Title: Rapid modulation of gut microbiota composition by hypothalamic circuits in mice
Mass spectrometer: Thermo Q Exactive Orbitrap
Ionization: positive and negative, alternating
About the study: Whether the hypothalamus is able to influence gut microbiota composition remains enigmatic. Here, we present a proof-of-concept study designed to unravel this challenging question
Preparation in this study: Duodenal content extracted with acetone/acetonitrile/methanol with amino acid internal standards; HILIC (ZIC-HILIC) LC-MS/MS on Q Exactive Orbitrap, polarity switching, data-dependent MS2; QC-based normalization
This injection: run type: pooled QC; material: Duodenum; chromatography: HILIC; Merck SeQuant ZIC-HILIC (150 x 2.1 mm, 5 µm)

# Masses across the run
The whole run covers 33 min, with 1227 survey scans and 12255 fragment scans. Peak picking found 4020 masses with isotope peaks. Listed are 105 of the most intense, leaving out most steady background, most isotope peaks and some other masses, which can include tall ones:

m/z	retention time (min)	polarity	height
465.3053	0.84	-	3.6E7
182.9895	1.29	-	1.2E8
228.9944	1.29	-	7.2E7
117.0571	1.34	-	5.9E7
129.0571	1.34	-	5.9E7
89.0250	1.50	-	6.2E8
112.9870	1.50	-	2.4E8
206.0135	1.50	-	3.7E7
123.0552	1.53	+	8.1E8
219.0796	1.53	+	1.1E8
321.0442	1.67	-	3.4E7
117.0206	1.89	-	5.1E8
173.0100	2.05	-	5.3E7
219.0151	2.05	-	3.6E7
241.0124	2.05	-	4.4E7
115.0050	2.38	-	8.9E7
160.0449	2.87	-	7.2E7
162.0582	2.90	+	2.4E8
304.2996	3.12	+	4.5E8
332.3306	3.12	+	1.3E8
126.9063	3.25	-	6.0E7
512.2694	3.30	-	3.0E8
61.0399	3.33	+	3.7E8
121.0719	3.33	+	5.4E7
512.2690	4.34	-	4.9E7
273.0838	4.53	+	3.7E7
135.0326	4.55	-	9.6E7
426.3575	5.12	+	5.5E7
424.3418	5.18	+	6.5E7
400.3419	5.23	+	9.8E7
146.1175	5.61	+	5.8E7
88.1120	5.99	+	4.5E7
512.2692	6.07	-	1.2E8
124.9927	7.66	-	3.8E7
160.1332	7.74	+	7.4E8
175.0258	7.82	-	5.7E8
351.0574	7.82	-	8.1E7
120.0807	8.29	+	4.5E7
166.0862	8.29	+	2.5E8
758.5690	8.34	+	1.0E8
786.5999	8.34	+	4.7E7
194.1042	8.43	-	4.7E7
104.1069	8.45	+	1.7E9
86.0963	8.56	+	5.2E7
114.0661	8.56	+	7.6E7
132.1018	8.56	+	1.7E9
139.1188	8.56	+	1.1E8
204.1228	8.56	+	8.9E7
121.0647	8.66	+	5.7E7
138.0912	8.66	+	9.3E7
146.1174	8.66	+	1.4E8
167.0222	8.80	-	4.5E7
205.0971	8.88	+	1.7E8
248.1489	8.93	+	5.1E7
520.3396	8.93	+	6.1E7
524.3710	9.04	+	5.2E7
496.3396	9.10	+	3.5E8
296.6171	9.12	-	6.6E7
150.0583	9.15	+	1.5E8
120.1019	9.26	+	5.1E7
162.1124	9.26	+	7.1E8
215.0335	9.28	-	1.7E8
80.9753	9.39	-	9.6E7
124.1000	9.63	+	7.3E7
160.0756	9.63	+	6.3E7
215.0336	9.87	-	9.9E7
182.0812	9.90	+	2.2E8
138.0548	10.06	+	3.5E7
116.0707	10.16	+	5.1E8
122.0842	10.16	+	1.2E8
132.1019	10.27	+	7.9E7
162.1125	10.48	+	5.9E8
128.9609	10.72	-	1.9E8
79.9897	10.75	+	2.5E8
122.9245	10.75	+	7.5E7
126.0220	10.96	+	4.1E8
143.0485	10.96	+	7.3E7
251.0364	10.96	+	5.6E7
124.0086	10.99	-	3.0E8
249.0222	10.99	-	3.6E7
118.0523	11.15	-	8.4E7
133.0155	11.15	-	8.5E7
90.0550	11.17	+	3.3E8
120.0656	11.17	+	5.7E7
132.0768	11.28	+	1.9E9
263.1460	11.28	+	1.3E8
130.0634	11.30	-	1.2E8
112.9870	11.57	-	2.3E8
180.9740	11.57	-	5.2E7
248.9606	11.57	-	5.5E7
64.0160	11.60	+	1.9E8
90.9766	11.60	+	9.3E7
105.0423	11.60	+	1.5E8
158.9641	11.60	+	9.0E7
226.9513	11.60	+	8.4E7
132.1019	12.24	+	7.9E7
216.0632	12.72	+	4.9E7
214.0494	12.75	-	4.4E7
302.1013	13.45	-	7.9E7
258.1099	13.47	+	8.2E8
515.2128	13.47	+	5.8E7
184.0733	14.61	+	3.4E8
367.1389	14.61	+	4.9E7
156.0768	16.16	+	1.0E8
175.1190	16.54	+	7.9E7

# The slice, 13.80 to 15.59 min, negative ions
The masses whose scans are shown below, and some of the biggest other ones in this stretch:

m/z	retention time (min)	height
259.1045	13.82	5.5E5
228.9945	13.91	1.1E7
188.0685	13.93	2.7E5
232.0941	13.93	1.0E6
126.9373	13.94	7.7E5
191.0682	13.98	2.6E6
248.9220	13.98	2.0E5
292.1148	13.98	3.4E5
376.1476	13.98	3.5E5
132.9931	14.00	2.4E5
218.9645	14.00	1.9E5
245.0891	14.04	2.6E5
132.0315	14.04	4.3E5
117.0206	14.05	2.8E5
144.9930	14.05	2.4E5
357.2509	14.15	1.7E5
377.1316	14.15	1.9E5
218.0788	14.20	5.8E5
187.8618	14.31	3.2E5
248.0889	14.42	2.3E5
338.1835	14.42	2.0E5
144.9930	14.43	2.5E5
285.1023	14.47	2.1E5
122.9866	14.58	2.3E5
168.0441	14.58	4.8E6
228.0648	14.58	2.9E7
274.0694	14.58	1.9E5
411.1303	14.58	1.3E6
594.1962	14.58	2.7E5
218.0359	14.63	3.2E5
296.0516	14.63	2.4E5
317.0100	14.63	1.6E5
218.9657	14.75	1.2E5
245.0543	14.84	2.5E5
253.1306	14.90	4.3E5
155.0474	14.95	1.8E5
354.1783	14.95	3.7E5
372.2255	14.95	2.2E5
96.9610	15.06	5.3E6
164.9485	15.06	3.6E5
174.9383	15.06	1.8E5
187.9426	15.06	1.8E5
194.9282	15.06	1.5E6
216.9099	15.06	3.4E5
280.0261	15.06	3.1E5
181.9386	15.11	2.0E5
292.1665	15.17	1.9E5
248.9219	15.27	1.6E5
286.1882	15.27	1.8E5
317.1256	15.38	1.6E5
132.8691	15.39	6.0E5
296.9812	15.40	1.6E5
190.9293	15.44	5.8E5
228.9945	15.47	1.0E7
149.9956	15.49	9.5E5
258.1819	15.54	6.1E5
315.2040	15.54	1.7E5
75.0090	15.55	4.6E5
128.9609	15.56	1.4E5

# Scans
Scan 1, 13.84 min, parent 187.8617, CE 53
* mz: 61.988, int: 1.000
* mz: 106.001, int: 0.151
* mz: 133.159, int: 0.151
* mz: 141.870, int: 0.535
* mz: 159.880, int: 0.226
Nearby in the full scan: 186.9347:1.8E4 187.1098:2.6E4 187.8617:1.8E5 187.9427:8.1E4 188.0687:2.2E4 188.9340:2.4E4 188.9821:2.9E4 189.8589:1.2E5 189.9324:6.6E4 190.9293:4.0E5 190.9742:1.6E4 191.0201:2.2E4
Likely inorganic or metal-containing ion.

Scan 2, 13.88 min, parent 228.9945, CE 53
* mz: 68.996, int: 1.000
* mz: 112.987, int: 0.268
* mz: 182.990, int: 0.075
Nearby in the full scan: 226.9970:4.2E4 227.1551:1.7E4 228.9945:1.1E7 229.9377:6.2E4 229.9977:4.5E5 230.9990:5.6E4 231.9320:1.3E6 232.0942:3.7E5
Best ion formula, uncertain: C4H3F6O4-.
Fragment ions: m/z 68.996 CF3- | m/z 182.990 C3HF6O2- (loss of CH2O2)

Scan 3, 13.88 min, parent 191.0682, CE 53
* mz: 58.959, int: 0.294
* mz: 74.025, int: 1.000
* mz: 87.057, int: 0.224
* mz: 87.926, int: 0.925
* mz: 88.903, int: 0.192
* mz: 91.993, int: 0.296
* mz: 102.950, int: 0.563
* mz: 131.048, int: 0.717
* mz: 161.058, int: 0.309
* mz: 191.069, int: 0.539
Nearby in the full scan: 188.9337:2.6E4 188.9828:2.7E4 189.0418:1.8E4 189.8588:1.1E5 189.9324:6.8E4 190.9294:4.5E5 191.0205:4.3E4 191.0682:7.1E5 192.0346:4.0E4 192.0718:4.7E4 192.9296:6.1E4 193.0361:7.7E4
Mass differences fit CH2O to 161.058, C2H4O2 to 131.048. Fragments with one fitting formula: 74.025 C2H4NO2-. Often a marker: 74.025 (glycinate); isomers are possible.

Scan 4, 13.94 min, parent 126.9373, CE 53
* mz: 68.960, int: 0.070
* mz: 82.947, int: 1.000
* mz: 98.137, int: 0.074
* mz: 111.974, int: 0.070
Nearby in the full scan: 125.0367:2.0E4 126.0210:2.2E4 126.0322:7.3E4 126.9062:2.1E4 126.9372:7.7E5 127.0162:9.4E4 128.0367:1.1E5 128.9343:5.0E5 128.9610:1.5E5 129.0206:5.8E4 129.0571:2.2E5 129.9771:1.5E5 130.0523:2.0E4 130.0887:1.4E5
Likely inorganic or metal-containing ion.

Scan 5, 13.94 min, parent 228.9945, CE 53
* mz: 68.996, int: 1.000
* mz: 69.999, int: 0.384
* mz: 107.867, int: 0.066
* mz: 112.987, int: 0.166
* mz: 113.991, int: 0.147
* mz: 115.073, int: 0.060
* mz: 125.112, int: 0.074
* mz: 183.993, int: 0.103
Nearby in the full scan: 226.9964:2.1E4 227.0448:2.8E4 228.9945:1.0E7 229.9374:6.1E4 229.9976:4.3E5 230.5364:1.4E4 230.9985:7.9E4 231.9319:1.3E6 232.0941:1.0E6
Composition C4H3F6O4-; not identified further. Likely class: Organooxygen compounds. A better scan would help confirm this.
Fragment ions: m/z 68.996 CF3-

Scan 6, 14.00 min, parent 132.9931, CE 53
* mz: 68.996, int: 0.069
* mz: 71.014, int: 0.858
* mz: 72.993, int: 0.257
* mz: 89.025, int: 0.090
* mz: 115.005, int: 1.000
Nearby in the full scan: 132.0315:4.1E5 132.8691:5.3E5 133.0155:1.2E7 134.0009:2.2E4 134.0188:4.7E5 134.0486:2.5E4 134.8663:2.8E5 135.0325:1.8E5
Fragments with one fitting formula: 71.014 C3H3O2-. The spectrum may be mixed.

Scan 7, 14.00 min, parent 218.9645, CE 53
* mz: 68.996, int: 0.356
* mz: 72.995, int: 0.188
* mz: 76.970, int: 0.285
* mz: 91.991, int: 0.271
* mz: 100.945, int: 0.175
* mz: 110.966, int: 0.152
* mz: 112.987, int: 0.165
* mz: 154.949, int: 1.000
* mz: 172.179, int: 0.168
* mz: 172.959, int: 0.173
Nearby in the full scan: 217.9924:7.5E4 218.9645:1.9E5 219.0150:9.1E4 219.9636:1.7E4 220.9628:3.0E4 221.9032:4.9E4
Best ion formula, uncertain: C3H7O7S2-. A better scan would help confirm this. Much of the strong signal is not assigned to this ion.

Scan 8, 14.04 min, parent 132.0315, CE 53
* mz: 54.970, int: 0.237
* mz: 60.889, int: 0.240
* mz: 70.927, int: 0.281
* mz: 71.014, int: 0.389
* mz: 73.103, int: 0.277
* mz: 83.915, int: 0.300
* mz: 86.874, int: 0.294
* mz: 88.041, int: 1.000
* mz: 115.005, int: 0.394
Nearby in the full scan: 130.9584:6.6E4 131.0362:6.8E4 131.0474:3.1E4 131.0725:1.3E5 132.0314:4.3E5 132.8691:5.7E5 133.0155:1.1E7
Mass differences fit NH3 to 115.005, CO2 to 88.041. Fragments with one fitting formula: 71.014 C3H3O2-.

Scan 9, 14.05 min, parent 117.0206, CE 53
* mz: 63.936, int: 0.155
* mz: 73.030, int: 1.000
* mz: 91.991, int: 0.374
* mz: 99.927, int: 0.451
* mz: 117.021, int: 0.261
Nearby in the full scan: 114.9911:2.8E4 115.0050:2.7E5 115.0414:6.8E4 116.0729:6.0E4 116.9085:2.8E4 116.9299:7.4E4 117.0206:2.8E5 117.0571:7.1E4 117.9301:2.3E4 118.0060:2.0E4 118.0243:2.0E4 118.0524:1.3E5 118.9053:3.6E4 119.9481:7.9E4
Best ion formula, uncertain: C5HN4-. Another ion of the same compound would help confirm this.

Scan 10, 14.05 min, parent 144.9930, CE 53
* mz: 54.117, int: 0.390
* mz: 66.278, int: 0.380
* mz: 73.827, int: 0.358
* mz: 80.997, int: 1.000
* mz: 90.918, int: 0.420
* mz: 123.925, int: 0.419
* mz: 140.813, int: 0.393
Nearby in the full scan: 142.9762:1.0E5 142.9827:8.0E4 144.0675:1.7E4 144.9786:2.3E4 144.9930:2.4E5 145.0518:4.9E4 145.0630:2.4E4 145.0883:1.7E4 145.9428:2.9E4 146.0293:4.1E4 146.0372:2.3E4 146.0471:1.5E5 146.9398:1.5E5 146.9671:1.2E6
Best ion formula, uncertain: C8HO3-. Much of the strong signal is not assigned to this ion.

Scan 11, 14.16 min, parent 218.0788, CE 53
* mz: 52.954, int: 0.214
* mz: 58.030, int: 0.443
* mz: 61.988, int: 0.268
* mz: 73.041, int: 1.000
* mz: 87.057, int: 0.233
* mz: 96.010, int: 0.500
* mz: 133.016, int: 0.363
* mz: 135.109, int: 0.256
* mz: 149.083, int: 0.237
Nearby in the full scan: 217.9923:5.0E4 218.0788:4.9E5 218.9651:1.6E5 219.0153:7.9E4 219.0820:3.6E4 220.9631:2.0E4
Fragments with one fitting formula: 87.057 C3H7N2O-, 73.041 C2H5N2O-, 58.030 C2H4NO-.

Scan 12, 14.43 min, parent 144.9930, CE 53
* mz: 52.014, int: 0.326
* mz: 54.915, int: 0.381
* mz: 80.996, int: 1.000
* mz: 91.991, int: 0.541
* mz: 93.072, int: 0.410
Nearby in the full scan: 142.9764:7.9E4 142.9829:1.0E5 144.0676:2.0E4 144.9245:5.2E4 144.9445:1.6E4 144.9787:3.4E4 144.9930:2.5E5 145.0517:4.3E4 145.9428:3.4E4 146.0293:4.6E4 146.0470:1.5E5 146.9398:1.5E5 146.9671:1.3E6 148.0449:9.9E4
Best ion formula, uncertain: C8HO3-. Much of the strong signal is not assigned to this ion.

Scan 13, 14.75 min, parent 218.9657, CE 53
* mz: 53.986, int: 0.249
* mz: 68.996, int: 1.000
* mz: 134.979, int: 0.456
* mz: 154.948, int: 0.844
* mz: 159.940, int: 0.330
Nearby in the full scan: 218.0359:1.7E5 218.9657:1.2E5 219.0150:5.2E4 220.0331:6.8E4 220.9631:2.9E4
Likely inorganic or metal-containing ion.

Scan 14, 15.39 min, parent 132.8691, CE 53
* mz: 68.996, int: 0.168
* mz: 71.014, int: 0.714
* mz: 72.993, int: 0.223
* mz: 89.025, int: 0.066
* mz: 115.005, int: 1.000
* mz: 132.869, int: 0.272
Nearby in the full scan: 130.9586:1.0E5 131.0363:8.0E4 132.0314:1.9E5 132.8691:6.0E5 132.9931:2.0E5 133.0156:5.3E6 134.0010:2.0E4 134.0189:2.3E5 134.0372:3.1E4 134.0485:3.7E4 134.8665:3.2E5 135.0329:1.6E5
Unassigned. The spectrum may be mixed.

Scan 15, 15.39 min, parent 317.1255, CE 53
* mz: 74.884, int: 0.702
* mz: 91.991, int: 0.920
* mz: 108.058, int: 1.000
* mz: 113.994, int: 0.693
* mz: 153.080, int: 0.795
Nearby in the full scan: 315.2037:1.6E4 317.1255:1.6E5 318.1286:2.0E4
Tentatively histidyltyrosine, NC(Cc1cnc[nH]1)C(=O)NC(Cc1ccc(O)cc1)C(=O)O or a related isomer (C15H18N4O4, [M-H]-).
Fragment ions: m/z 108.058 C7H8O-• | m/z 153.080 C8H11NO2-•

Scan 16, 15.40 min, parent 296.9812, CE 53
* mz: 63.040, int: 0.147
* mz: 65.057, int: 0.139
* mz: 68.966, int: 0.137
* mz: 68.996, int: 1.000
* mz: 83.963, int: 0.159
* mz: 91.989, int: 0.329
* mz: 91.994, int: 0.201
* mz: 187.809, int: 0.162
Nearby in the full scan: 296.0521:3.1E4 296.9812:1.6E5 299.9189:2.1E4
Best ion formula, uncertain: C5H4F6NaO6-. Another ion of the same compound would help confirm this.

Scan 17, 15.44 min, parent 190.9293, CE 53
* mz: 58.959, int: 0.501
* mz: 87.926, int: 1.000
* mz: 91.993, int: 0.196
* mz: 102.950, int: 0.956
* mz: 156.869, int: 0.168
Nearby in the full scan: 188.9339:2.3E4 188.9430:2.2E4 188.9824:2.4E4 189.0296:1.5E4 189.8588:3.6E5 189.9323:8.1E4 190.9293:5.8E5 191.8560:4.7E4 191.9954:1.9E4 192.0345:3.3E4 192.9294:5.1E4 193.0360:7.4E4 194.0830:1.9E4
Likely inorganic or metal-containing ion.

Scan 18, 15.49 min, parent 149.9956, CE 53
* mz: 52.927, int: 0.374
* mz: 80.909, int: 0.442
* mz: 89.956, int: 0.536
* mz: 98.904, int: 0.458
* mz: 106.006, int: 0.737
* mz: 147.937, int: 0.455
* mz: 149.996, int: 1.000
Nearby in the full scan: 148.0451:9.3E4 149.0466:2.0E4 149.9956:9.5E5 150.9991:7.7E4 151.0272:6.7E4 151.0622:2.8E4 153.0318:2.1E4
Likely inorganic or metal-containing ion.

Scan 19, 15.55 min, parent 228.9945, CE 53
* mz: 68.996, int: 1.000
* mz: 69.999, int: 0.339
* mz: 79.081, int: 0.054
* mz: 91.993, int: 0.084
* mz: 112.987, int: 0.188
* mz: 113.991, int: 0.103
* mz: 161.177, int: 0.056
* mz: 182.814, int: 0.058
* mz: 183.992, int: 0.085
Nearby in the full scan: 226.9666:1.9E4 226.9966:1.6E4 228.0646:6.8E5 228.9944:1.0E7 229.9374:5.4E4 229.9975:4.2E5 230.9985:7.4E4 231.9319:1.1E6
Composition C4H3F6O4-; not identified further. Likely class: Organooxygen compounds. A better scan would help confirm this.
Fragment ions: m/z 68.996 CF3-

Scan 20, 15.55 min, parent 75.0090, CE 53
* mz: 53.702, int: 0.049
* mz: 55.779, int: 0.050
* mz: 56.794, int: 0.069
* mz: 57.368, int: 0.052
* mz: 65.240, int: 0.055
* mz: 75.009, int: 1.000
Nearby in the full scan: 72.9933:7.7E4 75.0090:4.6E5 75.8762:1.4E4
Composition C2H3O3-; not identified further. May be an in-source fragment.

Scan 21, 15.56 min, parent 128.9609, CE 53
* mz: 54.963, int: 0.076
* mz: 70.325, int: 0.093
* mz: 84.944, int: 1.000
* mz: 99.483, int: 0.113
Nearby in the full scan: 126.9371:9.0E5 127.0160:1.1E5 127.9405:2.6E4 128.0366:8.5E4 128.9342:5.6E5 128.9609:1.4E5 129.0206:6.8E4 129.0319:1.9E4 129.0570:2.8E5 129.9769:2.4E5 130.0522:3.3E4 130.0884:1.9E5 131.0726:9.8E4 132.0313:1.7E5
Likely inorganic or metal-containing ion. A better scan would help confirm this. The spectrum may be mixed.

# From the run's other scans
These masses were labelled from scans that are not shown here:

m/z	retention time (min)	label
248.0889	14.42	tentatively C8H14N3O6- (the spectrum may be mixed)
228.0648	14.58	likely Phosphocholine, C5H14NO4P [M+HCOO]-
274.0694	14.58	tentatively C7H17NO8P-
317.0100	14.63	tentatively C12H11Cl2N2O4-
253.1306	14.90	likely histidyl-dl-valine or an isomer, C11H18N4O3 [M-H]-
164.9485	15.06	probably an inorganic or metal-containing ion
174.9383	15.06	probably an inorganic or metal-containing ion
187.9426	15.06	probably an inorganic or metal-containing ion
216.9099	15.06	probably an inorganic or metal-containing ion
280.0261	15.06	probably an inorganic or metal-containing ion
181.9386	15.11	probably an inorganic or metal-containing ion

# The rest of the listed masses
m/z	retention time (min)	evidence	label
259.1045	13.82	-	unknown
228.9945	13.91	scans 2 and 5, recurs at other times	tentatively C4H3F6O4- (perhaps background, or a peak's tail)
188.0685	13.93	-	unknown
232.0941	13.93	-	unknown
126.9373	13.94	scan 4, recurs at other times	probably an inorganic or metal-containing ion (perhaps background, or a peak's tail)
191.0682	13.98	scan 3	unknown
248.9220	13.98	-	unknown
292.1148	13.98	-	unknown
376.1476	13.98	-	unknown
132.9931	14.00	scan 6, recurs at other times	unknown (perhaps background, or a peak's tail)
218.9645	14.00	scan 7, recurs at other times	tentatively C3H7O7S2- (the spectrum may be mixed) (perhaps background, or a peak's tail)
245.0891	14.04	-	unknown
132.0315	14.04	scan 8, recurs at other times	unknown (perhaps background, or a peak's tail)
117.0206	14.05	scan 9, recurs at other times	tentatively C5HN4- (perhaps background, or a peak's tail)
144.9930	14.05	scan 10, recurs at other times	tentatively C8HO3- (the spectrum may be mixed) (perhaps background, or a peak's tail)
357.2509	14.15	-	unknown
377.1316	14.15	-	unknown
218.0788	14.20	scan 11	unknown
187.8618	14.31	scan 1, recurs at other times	probably an inorganic or metal-containing ion (perhaps background, or a peak's tail)
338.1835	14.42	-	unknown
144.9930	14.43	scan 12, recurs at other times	tentatively C8HO3- (the spectrum may be mixed) (perhaps background, or a peak's tail)
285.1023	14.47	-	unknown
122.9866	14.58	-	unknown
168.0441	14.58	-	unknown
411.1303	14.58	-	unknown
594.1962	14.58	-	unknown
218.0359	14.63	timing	probably [M+Cl]- of the molecule that gives 228.0648 (likely Phosphocholine)
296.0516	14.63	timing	probably [M+HCOO+HCOONa]- of the molecule that gives 228.0648 (likely Phosphocholine)
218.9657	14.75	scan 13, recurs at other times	probably an inorganic or metal-containing ion (perhaps background, or a peak's tail)
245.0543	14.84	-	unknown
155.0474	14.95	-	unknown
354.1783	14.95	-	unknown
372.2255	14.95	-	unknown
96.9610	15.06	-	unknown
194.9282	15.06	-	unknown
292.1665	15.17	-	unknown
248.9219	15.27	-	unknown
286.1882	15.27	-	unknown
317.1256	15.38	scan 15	tentatively histidyltyrosine or an isomer, C15H18N4O4 [M-H]-
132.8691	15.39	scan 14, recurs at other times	unknown (perhaps background, or a peak's tail)
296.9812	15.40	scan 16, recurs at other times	tentatively C5H4F6NaO6- (perhaps background, or a peak's tail)
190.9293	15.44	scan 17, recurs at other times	probably an inorganic or metal-containing ion (perhaps background, or a peak's tail)
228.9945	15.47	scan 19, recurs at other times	probably C4H3F6O4- (perhaps background, or a peak's tail)
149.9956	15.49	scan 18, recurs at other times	probably an inorganic or metal-containing ion (perhaps background, or a peak's tail)
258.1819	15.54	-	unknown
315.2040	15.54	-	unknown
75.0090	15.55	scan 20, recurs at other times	probably C2H3O3- (perhaps background, or a peak's tail)
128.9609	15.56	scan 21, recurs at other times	probably an inorganic or metal-containing ion (perhaps background, or a peak's tail)

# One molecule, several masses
- At 14.58 min, 3 masses probably come from one molecule, likely Phosphocholine (C5H14NO4P): 228.0648 [M+HCOO]-, 218.0359 [M+Cl]- and 296.0516 [M+HCOO+HCOONa]-.